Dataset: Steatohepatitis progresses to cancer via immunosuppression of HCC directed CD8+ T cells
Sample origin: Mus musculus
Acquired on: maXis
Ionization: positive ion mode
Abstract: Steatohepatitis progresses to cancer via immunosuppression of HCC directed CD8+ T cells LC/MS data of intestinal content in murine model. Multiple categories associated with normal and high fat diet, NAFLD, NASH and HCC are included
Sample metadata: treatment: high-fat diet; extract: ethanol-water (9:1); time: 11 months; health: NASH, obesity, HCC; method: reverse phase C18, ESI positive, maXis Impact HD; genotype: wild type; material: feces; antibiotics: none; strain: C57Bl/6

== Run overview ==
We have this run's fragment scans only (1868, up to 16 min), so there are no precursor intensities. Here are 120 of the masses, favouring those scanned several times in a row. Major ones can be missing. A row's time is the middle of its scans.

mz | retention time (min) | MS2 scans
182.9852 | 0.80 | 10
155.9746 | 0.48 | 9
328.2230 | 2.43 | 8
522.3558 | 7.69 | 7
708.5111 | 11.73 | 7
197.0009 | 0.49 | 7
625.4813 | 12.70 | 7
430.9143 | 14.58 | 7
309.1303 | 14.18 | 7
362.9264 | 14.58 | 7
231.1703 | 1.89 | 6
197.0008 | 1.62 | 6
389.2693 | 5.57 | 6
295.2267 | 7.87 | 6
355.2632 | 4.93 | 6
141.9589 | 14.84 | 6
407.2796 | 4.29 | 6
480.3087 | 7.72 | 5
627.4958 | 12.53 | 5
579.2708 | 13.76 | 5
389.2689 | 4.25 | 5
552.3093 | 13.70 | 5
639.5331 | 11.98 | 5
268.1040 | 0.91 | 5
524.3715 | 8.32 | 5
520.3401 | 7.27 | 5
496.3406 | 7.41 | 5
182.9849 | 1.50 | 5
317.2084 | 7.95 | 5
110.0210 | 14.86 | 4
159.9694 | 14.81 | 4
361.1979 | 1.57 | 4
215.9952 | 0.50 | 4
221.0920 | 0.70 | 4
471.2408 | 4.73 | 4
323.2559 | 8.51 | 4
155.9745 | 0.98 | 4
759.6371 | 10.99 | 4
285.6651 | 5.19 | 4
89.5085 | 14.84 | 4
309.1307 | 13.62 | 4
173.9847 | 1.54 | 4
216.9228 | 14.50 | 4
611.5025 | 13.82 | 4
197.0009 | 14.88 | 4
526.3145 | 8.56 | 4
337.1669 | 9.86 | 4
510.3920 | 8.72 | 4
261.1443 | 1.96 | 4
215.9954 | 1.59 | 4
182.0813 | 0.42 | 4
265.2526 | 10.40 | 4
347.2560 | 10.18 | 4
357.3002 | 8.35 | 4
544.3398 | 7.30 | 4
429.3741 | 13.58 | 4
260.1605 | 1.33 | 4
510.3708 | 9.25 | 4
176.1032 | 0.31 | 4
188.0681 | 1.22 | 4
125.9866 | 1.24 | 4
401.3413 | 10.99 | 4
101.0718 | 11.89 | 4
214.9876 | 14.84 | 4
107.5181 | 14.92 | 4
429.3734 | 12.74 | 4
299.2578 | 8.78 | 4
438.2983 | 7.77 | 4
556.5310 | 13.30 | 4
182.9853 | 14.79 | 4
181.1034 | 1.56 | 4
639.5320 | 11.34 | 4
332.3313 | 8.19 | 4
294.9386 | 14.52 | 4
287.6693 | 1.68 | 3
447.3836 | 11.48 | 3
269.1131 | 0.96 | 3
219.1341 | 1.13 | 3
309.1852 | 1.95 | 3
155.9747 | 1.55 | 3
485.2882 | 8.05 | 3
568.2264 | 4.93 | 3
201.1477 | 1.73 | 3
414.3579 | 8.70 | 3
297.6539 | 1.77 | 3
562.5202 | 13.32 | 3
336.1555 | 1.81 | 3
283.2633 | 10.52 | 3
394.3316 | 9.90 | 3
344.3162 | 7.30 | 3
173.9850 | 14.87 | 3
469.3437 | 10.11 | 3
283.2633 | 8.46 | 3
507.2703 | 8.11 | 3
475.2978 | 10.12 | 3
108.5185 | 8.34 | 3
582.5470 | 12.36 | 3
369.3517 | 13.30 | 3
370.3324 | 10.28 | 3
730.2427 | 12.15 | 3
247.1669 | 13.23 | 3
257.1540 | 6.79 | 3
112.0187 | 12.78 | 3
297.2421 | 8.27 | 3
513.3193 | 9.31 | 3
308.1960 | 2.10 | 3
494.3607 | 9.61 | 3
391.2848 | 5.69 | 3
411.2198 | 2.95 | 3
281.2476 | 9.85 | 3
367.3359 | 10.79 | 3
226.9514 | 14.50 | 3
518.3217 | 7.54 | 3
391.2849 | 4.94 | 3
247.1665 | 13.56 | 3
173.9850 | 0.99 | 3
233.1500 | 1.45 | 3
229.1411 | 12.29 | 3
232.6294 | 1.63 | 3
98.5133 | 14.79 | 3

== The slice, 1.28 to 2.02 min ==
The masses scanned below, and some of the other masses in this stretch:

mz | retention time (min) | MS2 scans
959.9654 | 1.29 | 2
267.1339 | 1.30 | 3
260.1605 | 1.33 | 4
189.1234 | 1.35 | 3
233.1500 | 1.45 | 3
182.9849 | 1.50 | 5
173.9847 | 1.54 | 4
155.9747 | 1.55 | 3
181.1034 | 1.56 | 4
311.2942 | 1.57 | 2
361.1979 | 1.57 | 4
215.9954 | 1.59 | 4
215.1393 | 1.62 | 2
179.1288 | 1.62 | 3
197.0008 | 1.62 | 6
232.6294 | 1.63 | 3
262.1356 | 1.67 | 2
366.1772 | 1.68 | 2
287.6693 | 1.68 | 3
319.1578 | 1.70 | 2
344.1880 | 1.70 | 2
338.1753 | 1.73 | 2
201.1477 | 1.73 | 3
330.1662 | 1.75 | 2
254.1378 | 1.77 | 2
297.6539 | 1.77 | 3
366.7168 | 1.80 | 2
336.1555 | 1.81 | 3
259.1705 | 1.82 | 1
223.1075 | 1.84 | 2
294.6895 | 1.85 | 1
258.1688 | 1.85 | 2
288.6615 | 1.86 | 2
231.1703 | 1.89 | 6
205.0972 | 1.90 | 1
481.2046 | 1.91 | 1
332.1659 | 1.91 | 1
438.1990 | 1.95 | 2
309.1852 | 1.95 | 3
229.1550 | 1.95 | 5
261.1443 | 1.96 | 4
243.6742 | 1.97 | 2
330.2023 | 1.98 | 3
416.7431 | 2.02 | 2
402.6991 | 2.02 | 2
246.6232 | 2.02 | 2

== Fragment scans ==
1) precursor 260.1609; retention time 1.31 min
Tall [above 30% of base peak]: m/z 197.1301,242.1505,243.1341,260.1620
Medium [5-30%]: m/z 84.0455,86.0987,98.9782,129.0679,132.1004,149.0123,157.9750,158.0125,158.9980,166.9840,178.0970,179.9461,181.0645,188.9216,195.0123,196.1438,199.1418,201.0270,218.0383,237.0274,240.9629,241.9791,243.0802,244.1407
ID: Peaks explained: 243.1341 C11H19N2O4+, 242.1505 C11H20N3O3+. Composition C11H22N3O4+; not identified further. Likely class: Carboxylic acids and derivatives.
Candidates, with the chance of each:
  CC(C)CC(NC(=O)CCC(N)C(N)=O)C(=O)O as [M+H]+ (in silico), p=0.05
  Gln-Leu, CC(C)CC(NC(=O)C(N)CCC(N)=O)C(=O)O as [M+H]+, p=0.04
  Pyroglutamylleucine, CC(C)CC(NC(=O)C1CCC(=O)N1)C(=O)O as [M+NH4]+, p=0.04
  something else, p=0.87

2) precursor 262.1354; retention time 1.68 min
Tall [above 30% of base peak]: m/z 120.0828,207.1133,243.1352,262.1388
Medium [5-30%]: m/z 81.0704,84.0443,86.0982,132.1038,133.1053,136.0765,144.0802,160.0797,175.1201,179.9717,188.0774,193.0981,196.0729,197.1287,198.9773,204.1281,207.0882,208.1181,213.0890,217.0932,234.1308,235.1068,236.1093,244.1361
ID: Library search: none. No confident formula. Small ions: 81.0704 C6H9+.

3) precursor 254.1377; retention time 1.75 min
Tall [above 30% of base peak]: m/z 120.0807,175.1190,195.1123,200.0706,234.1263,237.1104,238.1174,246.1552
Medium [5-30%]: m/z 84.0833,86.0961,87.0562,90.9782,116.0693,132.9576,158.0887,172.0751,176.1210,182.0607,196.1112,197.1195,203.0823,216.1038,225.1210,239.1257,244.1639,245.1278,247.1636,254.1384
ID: Ion formula probably C13H20NO4+. This scan alone may not settle the call. Much of the strong signal is not assigned to this ion.

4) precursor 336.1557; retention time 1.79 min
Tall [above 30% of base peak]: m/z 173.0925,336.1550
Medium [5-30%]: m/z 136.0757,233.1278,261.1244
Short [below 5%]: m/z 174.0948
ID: Assigned ions: 261.1244 C14H17N2O3+, 173.0925 C7H13N2O3+, 136.0757 C8H10NO+. [M+H]+ of C16H21N3O5; probably Tyr-Pro-Gly, NC(Cc1ccc(O)cc1)C(=O)N1CCCC1C(=O)NCC(=O)O or a near isomer. Likely class: Carboxylic acids and derivatives.

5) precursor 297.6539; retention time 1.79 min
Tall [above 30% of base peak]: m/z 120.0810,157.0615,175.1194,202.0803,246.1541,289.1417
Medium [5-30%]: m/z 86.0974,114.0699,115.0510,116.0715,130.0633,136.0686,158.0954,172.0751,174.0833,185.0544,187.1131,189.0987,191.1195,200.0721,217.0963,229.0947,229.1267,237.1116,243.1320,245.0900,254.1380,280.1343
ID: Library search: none. No confident formula. Small ions: 86.0974 C5H12N+.

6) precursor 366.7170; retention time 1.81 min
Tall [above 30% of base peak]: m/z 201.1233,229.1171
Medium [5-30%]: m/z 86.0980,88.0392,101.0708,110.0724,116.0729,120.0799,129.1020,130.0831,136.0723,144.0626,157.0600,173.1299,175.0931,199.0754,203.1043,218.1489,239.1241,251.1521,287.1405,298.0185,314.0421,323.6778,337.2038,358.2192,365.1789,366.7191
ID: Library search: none. No confident formula. Small ions: 101.0708 C4H9N2O+, 88.0392 C3H6NO2+.

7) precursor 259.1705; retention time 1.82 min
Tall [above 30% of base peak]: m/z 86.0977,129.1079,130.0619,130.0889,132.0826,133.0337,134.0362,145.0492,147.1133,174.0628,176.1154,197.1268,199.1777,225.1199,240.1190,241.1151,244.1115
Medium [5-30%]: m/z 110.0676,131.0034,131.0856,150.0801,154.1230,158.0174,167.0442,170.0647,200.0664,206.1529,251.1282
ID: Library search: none. No confident formula. Small ions: 131.0856 C10H11+.

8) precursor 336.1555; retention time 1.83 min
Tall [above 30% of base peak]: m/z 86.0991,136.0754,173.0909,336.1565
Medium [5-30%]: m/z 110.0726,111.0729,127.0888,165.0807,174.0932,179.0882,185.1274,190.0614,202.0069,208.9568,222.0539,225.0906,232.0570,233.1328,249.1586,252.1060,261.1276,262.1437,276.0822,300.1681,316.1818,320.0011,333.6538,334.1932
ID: Fragment formulas: 262.1437 C15H20NO3+, 190.0614 C9H8N3O2+, 136.0754 C8H10NO+. C16H22N3O5+; most likely C16H21N3O5 as [M+H]+. No structure assigned.

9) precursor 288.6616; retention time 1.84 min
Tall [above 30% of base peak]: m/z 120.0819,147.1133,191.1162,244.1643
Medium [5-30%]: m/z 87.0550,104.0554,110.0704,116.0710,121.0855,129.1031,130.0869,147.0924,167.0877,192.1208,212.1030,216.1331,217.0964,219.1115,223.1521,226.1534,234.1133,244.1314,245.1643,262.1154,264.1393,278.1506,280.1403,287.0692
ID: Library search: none. No confident formula. Small ions: 87.0550 C3H7N2O+.

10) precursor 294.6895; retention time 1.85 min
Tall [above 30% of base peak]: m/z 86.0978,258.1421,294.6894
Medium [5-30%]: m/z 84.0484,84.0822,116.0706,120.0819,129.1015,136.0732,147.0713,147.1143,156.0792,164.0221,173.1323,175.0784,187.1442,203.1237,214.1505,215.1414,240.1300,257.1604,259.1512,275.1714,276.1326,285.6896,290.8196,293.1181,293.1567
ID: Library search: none. No confident formula.

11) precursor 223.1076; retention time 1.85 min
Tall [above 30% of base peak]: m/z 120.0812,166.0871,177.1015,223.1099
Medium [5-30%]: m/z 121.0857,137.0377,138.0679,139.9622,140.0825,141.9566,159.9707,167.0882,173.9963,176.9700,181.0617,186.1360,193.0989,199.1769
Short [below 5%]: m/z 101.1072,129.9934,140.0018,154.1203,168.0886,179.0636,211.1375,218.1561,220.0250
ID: [M+H]+ of C11H14N2O3; probably Glycyl-phenylalanine, NCC(=O)NC(Cc1ccccc1)C(=O)O or a near isomer. Likely class: Carboxylic acids and derivatives. This scan alone may not settle the call.

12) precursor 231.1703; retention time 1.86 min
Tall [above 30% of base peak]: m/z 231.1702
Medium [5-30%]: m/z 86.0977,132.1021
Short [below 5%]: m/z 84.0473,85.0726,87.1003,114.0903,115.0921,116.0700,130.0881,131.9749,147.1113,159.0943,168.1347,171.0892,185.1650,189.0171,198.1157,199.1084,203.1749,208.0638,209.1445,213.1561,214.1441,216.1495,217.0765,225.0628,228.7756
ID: Fragment formulas: 214.1441 C11H20NO3+, 185.1650 C10H21N2O+, 132.1021 C6H14NO2+. C11H23N2O3+; most likely C11H22N2O3 as [M+H]+. No structure assigned.

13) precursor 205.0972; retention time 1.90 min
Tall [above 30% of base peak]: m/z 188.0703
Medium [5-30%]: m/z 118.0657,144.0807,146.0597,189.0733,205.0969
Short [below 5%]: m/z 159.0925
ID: Peaks explained: 188.0703 C11H10NO2+, 159.0925 C10H11N2+, 146.0597 C9H8NO+, 144.0807 C10H10N+, 118.0657 C8H8N+. Composition C11H13N2O2+; not identified further. Likely class: Indoles and derivatives. May be an in-source fragment.

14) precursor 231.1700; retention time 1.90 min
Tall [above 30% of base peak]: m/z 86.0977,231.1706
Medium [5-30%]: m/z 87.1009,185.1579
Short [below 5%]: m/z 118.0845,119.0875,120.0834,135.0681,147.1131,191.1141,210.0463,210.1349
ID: C11H23N2O3+; most likely C11H22N2O3 as [M+H]+. No structure assigned.

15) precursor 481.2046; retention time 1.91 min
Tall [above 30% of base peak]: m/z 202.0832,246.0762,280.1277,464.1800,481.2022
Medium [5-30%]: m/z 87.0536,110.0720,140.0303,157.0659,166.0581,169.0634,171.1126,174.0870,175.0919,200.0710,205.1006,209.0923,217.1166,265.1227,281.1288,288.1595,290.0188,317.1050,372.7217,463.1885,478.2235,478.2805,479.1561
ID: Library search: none. No confident formula. Precursor loses NH3 to 464.1800.

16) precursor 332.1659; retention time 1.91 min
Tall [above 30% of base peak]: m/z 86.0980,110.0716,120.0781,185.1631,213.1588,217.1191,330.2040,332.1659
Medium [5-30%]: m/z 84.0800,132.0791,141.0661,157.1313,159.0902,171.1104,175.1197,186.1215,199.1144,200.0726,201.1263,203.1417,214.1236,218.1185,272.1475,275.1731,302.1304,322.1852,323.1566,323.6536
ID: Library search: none. No confident formula. Small ions: 141.0661 C6H9N2O2+, 110.0716 C5H8N3+. Possible markers: 110.0716 (histidine immonium).

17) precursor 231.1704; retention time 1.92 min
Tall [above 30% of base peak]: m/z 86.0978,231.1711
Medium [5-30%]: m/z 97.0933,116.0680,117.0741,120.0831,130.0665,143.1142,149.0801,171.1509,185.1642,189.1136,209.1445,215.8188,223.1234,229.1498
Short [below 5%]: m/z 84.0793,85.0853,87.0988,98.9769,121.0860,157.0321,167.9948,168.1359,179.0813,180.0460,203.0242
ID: C11H23N2O3+; most likely C11H22N2O3 as [M+H]+. No structure assigned.

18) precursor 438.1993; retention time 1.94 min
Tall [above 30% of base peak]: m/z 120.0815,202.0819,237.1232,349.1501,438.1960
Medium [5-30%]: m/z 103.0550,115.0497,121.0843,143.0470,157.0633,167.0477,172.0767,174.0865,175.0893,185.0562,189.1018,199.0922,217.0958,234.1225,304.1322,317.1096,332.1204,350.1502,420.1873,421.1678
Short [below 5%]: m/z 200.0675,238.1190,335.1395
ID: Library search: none. No confident formula. Small ions: 120.0815 C8H10N+, 103.0550 C8H7+. Possible markers: 120.0815 (phenylalanine immonium).

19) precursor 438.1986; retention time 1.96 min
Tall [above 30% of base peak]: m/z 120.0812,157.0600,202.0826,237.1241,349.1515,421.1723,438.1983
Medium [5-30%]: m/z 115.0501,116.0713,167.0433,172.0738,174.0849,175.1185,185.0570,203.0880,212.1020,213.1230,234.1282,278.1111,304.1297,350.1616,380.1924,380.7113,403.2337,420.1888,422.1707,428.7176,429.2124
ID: Peaks explained: 421.1723 C19H25N4O7+, 349.1515 C16H21N4O5+, 237.1241 C12H17N2O3+, 202.0826 C7H12N3O4+, 185.0570 C7H9N2O4+, 120.0812 C8H10N+. C19H28N5O7+; most likely C19H27N5O7 as [M+H]+. No structure assigned. Likely class: Polypeptides.
Candidates for C19H27N5O7 [M+H]+, with the chance of each:
  CC(NC(=O)C(Cc1ccccc1)NC(=O)C(CC(N)=O)NC(=O)C(N)CO)C(=O)O (in silico), p=0.14
  CC(NC(=O)C(Cc1ccccc1)NC(=O)C(CO)NC(=O)C(N)CC(N)=O)C(=O)O (in silico), p=0.08
  something else, p=0.78

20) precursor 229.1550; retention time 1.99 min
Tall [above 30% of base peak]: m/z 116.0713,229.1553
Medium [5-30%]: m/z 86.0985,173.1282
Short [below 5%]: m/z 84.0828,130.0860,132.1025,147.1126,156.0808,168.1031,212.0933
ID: C11H21N2O3+; most likely C11H20N2O3 as [M+H]+. No structure assigned. Likely class: Carboxylic acids and derivatives. This scan alone may not settle the call.

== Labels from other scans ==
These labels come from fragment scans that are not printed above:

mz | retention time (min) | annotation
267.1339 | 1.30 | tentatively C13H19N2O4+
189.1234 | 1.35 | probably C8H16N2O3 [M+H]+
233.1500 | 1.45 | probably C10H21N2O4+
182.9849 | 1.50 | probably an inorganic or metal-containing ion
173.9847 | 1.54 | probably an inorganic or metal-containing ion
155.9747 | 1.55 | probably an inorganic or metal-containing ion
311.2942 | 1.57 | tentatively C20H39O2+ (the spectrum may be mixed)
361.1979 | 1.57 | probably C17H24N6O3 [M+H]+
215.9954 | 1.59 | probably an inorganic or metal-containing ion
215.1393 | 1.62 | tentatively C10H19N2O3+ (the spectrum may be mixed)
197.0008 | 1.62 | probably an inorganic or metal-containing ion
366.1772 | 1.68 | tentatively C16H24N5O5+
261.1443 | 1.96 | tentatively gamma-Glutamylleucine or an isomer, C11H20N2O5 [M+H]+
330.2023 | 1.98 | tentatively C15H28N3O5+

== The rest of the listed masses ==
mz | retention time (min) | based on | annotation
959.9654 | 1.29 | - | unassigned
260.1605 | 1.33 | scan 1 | C11H22N3O4+
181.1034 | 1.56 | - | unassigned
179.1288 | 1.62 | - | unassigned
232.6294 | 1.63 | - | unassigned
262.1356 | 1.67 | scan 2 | unassigned
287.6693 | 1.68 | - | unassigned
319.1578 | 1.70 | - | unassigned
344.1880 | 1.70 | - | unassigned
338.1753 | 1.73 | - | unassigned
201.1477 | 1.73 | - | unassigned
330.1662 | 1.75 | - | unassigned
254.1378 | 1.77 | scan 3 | tentatively C13H20NO4+ (the spectrum may be mixed)
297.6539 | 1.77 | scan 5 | unassigned
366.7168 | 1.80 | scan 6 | unassigned
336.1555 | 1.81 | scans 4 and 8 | likely Tyr-Pro-Gly or an isomer, C16H21N3O5 [M+H]+
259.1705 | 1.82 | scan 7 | unassigned
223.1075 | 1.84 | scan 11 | likely Glycyl-phenylalanine or an isomer, C11H14N2O3 [M+H]+
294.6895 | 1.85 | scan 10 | unassigned
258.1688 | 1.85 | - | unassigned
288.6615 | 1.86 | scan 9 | unassigned
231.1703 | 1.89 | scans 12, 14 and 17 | probably C11H22N2O3 [M+H]+
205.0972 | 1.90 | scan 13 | C11H13N2O2+
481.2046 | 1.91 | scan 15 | unassigned
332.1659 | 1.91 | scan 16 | unassigned
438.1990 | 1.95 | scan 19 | probably C19H27N5O7 [M+H]+
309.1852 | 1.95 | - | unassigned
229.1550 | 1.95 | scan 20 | probably C11H20N2O3 [M+H]+
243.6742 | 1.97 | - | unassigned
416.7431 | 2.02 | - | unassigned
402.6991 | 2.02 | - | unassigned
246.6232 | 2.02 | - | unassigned